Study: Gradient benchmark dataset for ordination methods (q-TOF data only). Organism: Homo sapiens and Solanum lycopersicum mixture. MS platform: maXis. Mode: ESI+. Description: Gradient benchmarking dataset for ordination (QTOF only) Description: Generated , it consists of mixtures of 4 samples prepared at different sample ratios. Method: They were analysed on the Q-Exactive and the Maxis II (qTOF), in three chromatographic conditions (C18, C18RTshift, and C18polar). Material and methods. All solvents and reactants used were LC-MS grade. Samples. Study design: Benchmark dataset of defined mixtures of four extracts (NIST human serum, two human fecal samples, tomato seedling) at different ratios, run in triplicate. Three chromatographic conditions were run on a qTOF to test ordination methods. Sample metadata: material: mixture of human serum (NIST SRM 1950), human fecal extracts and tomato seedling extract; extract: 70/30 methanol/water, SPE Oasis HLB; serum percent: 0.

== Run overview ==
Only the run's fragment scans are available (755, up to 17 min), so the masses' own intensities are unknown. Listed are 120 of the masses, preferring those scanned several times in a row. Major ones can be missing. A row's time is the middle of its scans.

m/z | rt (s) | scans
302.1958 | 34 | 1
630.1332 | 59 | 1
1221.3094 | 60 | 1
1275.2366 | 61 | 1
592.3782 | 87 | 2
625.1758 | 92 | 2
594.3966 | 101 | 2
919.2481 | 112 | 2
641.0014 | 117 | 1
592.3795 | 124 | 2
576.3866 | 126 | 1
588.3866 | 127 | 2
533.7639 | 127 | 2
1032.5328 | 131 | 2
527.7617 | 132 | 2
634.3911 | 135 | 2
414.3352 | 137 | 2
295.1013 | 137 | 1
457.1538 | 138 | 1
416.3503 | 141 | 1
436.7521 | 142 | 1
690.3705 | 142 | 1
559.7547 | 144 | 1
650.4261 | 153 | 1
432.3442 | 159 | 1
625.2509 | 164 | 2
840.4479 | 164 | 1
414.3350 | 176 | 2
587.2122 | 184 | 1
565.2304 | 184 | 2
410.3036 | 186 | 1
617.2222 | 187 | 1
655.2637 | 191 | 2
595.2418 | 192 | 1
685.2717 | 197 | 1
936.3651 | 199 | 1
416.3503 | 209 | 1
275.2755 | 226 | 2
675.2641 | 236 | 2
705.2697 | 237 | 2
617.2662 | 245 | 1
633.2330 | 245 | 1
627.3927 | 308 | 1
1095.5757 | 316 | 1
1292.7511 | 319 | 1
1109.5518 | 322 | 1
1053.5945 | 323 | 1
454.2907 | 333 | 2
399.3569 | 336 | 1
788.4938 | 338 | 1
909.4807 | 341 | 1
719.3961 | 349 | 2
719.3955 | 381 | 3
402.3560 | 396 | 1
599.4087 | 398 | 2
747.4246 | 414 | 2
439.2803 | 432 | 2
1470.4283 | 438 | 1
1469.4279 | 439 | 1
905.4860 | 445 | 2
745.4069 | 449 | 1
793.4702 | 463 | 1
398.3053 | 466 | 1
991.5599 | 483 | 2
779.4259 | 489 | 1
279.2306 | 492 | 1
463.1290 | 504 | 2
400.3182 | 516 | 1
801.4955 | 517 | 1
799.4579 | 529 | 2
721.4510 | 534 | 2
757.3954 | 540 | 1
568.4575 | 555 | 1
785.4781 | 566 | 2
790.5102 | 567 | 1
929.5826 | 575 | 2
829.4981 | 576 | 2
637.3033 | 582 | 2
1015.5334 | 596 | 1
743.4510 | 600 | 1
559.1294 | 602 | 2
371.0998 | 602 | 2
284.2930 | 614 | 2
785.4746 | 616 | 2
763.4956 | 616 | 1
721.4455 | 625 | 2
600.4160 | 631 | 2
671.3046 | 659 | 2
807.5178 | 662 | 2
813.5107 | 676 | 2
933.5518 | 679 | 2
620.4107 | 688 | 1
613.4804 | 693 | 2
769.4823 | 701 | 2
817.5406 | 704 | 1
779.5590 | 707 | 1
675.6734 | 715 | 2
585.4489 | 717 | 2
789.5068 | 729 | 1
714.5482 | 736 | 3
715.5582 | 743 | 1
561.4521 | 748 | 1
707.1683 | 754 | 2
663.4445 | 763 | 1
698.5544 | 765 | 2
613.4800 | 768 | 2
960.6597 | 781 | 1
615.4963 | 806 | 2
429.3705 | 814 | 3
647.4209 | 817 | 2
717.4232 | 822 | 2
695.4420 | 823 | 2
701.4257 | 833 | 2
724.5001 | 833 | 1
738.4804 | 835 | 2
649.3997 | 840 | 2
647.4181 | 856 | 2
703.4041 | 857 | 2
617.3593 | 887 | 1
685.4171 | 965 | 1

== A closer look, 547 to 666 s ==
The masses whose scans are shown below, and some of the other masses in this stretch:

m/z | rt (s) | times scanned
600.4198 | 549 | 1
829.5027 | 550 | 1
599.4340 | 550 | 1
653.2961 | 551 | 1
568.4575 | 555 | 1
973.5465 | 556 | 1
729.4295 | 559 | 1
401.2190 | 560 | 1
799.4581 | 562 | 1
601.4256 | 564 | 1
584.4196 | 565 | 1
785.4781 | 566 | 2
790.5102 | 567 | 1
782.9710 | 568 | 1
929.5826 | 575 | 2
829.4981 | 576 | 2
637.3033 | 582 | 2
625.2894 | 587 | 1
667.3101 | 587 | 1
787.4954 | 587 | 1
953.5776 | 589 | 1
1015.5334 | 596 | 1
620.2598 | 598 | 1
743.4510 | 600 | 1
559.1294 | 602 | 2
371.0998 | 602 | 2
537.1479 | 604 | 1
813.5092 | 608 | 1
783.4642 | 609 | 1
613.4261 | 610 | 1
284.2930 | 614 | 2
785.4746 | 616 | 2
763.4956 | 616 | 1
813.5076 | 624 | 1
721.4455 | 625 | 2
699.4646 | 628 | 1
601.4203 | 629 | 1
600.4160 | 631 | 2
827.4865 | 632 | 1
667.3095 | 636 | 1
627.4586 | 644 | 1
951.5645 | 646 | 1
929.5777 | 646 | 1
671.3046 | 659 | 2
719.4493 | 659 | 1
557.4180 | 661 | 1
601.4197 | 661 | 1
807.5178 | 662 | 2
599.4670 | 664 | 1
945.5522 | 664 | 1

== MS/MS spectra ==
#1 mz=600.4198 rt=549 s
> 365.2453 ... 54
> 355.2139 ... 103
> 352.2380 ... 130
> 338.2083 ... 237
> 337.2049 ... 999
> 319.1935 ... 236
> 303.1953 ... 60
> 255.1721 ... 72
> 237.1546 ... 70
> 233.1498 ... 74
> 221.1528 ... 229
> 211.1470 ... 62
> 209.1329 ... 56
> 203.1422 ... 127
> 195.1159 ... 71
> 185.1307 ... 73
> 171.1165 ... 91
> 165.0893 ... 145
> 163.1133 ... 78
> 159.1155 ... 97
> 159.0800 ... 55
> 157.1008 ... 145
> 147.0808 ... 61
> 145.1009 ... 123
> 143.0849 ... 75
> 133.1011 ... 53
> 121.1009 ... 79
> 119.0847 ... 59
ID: Small ions: 159.1155 C12H15+, 157.1008 C12H13+, 143.0849 C11H11+, 121.1009 C9H13+, 119.0847 C9H11+.

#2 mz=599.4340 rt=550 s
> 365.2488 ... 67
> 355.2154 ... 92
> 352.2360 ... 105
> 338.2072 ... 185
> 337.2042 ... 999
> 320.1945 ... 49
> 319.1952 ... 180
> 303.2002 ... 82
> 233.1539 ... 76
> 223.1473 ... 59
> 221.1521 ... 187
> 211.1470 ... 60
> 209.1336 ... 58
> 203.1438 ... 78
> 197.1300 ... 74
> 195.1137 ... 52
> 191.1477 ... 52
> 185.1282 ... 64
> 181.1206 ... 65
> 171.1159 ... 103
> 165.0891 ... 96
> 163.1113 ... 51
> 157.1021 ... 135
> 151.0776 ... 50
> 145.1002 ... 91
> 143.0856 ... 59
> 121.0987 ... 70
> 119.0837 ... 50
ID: Small ions: 171.1159 C13H15+, 163.1113 C11H15O+, 145.1002 C11H13+.

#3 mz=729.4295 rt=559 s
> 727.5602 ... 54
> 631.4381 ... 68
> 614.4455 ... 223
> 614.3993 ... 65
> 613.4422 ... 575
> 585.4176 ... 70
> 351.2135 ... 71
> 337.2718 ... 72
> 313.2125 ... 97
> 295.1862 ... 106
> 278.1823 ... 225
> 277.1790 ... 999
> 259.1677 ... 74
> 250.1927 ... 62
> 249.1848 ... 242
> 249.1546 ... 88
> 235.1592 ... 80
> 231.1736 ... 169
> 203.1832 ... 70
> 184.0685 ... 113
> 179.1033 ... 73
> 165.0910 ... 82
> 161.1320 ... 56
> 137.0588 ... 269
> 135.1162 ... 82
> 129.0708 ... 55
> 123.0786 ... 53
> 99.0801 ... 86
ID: Small ions: 161.1320 C12H17+, 135.1162 C10H15+, 99.0801 C6H11O+.

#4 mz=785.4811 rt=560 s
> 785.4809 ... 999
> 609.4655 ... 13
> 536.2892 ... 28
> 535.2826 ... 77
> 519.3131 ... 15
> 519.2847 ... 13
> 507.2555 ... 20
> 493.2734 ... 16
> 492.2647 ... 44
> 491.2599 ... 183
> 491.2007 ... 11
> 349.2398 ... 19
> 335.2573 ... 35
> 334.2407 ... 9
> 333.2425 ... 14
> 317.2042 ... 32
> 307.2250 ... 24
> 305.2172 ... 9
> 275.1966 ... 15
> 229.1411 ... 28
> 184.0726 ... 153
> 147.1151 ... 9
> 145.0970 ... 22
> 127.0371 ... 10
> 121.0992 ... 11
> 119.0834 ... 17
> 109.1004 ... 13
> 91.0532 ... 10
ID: Small ions: 109.1004 C8H13+, 91.0532 C7H7+.

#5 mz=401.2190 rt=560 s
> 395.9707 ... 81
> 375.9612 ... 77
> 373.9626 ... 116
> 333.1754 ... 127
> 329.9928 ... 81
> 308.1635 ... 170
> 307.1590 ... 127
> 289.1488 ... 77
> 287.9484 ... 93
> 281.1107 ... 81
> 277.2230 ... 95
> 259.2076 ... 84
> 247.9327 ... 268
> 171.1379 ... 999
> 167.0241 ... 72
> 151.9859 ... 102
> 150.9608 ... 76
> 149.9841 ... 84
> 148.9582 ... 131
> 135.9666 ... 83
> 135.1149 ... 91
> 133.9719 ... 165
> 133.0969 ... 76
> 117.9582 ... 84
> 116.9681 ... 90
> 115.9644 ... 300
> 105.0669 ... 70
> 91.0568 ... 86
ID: Small ions: 133.0969 C5H13N2O2+.

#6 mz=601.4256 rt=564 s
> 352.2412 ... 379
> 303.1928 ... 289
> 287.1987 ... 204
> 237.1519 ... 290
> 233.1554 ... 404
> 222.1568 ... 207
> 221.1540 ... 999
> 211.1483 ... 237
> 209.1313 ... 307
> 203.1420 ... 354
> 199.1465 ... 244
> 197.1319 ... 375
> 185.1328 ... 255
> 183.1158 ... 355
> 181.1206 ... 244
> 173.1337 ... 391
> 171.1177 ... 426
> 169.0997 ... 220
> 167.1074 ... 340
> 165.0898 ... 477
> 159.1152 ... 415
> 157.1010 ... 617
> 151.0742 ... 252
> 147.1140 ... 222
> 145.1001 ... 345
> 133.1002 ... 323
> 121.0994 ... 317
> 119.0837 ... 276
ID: Small ions: 169.0997 C13H13+, 145.1001 C11H13+, 133.1002 C10H13+.

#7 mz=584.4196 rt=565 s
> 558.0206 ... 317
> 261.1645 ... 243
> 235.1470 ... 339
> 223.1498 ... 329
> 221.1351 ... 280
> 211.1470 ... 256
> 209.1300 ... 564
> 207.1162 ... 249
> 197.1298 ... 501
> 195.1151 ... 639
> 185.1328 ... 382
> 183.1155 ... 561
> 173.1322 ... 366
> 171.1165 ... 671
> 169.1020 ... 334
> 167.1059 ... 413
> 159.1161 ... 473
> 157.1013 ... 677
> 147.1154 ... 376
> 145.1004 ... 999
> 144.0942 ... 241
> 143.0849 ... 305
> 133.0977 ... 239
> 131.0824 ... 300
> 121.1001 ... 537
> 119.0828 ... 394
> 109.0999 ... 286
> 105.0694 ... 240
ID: Small ions: 167.1059 C10H15O2+, 159.1161 C12H15+, 145.1004 C11H13+, 143.0849 C11H11+, 121.1001 C9H13+, 105.0694 C8H9+.

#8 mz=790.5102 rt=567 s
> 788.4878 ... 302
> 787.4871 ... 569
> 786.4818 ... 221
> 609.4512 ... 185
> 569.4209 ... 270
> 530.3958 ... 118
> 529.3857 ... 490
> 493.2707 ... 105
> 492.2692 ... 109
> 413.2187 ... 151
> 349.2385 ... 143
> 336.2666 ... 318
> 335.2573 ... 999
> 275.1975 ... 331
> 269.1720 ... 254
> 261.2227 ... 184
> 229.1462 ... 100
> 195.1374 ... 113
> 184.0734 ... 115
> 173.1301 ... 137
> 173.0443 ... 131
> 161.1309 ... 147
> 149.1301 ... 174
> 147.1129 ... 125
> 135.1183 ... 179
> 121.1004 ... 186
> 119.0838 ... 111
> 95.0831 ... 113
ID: Small ions: 173.0443 C8H5N4O+, 121.1004 C9H13+.

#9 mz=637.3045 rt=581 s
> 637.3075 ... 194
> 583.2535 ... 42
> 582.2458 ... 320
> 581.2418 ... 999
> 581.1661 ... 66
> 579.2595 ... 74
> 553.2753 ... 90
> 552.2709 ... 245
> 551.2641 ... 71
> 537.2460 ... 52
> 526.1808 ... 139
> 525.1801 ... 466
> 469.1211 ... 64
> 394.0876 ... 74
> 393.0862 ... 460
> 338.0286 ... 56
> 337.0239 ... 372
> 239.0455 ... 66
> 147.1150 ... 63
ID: Ion formula probably C33H51O8P2+.

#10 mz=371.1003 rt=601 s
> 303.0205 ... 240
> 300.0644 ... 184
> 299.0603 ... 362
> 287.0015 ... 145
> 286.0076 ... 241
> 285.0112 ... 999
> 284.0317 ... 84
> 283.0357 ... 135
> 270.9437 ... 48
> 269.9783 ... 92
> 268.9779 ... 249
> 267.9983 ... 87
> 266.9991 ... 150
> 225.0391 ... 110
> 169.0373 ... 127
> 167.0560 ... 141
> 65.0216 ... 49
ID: Reads as siloxane background ion.

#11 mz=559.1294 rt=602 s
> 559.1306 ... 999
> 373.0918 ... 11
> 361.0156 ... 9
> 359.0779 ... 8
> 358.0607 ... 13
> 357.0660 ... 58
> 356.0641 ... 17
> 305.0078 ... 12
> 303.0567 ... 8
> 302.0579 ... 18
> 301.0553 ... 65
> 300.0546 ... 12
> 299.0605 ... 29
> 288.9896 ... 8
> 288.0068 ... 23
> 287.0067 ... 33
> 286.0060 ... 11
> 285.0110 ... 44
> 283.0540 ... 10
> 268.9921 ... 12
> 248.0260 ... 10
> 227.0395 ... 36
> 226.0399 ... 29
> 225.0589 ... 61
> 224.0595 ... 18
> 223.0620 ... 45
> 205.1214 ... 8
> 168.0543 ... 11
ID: Small ions: 168.0543 C10H6N3+.

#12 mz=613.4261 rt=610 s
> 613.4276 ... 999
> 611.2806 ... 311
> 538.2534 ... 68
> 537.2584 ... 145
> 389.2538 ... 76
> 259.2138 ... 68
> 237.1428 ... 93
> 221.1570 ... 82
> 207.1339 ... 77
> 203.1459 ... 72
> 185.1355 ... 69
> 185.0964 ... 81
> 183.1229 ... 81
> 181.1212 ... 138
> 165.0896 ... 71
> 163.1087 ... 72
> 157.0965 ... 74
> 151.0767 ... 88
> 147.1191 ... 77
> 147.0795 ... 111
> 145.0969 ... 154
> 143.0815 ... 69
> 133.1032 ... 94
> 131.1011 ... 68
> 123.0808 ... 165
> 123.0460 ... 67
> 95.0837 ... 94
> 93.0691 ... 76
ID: Small ions: 157.0965 C7H13N2O2+, 93.0691 C7H9+.

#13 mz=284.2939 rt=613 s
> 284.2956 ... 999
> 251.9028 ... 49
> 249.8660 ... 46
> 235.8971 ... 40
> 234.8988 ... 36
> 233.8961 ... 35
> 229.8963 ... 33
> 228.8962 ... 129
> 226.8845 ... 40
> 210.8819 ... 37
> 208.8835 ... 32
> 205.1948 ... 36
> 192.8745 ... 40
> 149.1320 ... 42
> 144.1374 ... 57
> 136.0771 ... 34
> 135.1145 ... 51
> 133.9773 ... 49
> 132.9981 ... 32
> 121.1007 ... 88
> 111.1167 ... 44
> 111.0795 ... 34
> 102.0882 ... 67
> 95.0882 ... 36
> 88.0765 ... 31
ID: Small ions: 144.1374 C8H18NO+, 111.1167 C8H15+.

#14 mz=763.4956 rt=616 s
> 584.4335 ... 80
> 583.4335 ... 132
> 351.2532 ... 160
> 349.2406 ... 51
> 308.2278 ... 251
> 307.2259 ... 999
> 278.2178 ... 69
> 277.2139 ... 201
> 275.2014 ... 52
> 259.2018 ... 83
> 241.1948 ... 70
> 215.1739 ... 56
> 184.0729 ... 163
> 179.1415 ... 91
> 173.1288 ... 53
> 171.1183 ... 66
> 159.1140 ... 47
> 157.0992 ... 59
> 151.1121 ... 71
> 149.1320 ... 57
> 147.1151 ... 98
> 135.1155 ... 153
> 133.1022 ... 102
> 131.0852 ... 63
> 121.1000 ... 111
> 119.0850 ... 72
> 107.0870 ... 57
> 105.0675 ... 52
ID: Losses from the precursor: C6H12O6 to 583.4335. Small ions: 149.1320 C11H17+, 131.0852 C10H11+, 121.1000 C9H13+, 119.0850 C9H11+.

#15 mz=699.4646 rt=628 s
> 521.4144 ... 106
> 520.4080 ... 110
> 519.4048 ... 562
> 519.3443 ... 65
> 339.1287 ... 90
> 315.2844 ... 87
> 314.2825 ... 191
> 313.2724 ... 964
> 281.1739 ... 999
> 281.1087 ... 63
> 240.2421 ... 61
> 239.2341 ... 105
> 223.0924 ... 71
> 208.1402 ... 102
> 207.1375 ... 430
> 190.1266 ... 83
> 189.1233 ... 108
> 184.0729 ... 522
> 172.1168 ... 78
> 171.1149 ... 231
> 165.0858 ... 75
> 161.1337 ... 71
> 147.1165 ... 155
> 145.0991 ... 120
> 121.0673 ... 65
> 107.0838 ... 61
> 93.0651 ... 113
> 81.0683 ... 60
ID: Not annotated.

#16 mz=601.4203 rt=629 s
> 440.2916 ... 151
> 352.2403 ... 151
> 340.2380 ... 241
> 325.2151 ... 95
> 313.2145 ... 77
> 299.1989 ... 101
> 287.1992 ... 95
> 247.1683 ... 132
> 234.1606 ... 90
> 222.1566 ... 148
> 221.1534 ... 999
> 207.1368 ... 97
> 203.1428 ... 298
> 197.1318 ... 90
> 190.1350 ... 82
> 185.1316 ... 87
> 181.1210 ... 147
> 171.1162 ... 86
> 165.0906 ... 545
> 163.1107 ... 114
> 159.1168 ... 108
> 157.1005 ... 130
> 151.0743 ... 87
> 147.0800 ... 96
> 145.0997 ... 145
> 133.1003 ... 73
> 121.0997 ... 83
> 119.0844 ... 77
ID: Ion formula probably C40H57O4+.
Assigned peaks: 119.0844 C9H11+; 121.0997 C9H13+; 133.1003 C10H13+; 145.0997 C11H13+; 147.0800 C10H11O+; 151.0743 C9H11O2+; 157.1005 C12H13+; 159.1168 C12H15+; 163.1107 C11H15O+; 165.0906 C10H13O2+; 171.1162 C13H15+; 181.1210 C11H17O2+; 185.1316 C14H17+; 197.1318 C15H17+; 203.1428 C14H19O+; 207.1368 C13H19O2+; 247.1683 C16H23O2+; 287.1992 C19H27O2+; 299.1989 C20H27O2+; 313.2145 C21H29O2+; 325.2151 C22H29O2+; 340.2380 C23H32O2+•

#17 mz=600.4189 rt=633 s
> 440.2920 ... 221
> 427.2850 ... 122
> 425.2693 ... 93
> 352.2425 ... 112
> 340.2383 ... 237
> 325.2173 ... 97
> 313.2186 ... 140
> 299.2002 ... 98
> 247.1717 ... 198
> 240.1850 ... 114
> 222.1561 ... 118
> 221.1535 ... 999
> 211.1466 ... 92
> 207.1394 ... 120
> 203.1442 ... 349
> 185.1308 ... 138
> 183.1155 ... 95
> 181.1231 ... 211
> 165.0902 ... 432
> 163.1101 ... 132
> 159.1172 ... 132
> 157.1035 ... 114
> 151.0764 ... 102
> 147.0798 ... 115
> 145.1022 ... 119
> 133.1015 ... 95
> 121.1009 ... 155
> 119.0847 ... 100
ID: Small ions: 165.0902 C10H13O2+, 121.1009 C9H13+, 119.0847 C9H11+.

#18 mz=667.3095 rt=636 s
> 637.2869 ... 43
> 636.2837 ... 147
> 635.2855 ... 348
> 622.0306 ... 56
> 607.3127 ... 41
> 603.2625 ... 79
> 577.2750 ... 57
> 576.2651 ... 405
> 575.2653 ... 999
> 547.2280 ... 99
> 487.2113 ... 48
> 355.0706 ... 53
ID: C38H43N4O7+; most likely C38H42N4O7 as [M+H]+. No structure assigned.

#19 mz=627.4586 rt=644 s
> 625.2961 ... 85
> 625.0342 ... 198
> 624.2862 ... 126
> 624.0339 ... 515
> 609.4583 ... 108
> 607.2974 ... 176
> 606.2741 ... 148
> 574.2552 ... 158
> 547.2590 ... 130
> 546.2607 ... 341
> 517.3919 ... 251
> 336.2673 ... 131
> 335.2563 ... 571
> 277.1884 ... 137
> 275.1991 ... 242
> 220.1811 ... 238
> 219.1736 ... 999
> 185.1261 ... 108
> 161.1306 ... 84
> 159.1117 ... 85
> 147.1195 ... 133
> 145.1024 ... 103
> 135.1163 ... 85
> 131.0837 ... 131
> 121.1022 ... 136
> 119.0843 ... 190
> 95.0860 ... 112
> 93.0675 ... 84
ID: Ion formula probably C39H63O6+.

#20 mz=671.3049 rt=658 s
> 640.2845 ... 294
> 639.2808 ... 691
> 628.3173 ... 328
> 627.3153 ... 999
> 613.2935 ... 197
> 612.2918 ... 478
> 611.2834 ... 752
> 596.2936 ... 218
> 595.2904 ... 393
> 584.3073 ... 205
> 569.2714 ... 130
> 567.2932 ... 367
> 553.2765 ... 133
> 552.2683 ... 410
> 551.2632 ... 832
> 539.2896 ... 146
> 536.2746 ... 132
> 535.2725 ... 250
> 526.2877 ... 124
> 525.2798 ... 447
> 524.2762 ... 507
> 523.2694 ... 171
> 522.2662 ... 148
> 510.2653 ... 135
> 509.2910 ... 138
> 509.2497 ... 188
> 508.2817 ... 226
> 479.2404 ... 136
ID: Ion formula probably C37H43N4O8+. This ion alone may not settle the call.
Assigned peaks: 508.2817 C34H38NO3+; 509.2497 C30H37O7+; 509.2910 C34H39NO3+•; 523.2694 C34H37NO4+•; 524.2762 C34H38NO4+; 525.2798 C29H39N3O6+•; 569.2714 C33H37N4O5+; 584.3073 C35H42N3O5+; 611.2834 C35H39N4O6+; 627.3153 C36H43N4O6+

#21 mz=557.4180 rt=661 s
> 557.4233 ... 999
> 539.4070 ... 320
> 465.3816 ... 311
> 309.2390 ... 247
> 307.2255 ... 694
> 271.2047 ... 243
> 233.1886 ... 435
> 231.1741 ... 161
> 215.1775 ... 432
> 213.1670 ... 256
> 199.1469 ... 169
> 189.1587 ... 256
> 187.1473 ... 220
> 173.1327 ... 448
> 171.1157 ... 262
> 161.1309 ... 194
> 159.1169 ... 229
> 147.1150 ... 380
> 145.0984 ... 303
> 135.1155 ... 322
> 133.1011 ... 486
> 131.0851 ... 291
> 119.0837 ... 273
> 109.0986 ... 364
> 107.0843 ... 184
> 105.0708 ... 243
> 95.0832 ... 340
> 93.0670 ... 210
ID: Losses from the precursor: H2O to 539.4070. Small ions: 171.1157 C13H15+, 131.0851 C10H11+.

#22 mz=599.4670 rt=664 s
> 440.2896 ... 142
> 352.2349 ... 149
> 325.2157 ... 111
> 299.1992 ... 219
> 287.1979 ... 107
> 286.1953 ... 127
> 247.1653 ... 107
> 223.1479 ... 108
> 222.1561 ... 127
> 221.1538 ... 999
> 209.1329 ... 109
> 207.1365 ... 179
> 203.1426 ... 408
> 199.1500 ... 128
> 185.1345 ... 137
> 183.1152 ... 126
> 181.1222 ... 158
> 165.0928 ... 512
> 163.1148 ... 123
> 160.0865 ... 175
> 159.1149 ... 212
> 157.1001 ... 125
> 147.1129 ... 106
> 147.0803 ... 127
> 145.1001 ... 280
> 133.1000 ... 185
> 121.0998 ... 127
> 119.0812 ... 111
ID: Small ions: 160.0865 C9H10N3+, 157.1001 C12H13+, 145.1001 C11H13+, 133.1000 C10H13+, 119.0812 C4H11N2O2+.

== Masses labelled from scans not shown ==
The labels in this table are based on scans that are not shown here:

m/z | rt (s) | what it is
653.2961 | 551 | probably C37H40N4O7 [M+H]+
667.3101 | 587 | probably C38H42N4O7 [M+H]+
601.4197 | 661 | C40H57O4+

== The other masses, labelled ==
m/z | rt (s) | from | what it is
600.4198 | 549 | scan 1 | unlabelled
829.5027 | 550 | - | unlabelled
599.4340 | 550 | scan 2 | unlabelled
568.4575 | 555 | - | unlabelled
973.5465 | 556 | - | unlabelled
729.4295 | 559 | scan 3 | unlabelled
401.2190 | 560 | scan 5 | unlabelled
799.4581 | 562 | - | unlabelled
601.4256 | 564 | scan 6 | unlabelled
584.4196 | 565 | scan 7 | unlabelled
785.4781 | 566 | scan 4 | unlabelled
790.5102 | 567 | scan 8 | unlabelled
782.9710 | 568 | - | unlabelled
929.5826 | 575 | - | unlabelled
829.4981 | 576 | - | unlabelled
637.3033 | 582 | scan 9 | tentatively C33H51O8P2+
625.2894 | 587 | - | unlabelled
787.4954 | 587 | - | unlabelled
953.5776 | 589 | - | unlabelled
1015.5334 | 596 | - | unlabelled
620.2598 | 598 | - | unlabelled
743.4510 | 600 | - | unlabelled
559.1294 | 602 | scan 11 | unlabelled
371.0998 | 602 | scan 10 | probably a siloxane background ion
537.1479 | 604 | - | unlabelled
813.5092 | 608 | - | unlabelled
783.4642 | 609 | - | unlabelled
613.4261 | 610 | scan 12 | unlabelled
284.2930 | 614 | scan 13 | unlabelled
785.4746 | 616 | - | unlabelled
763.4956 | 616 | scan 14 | unlabelled
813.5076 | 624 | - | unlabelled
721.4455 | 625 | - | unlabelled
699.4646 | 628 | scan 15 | unlabelled
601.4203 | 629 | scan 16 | tentatively C40H57O4+
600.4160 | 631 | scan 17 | unlabelled
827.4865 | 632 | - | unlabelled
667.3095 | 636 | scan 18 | probably C38H42N4O7 [M+H]+
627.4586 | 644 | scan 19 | tentatively C39H63O6+
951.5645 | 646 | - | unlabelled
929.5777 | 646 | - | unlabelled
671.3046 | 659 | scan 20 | tentatively C37H43N4O8+
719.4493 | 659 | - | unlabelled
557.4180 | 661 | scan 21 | unlabelled
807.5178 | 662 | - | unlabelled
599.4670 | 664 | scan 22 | unlabelled
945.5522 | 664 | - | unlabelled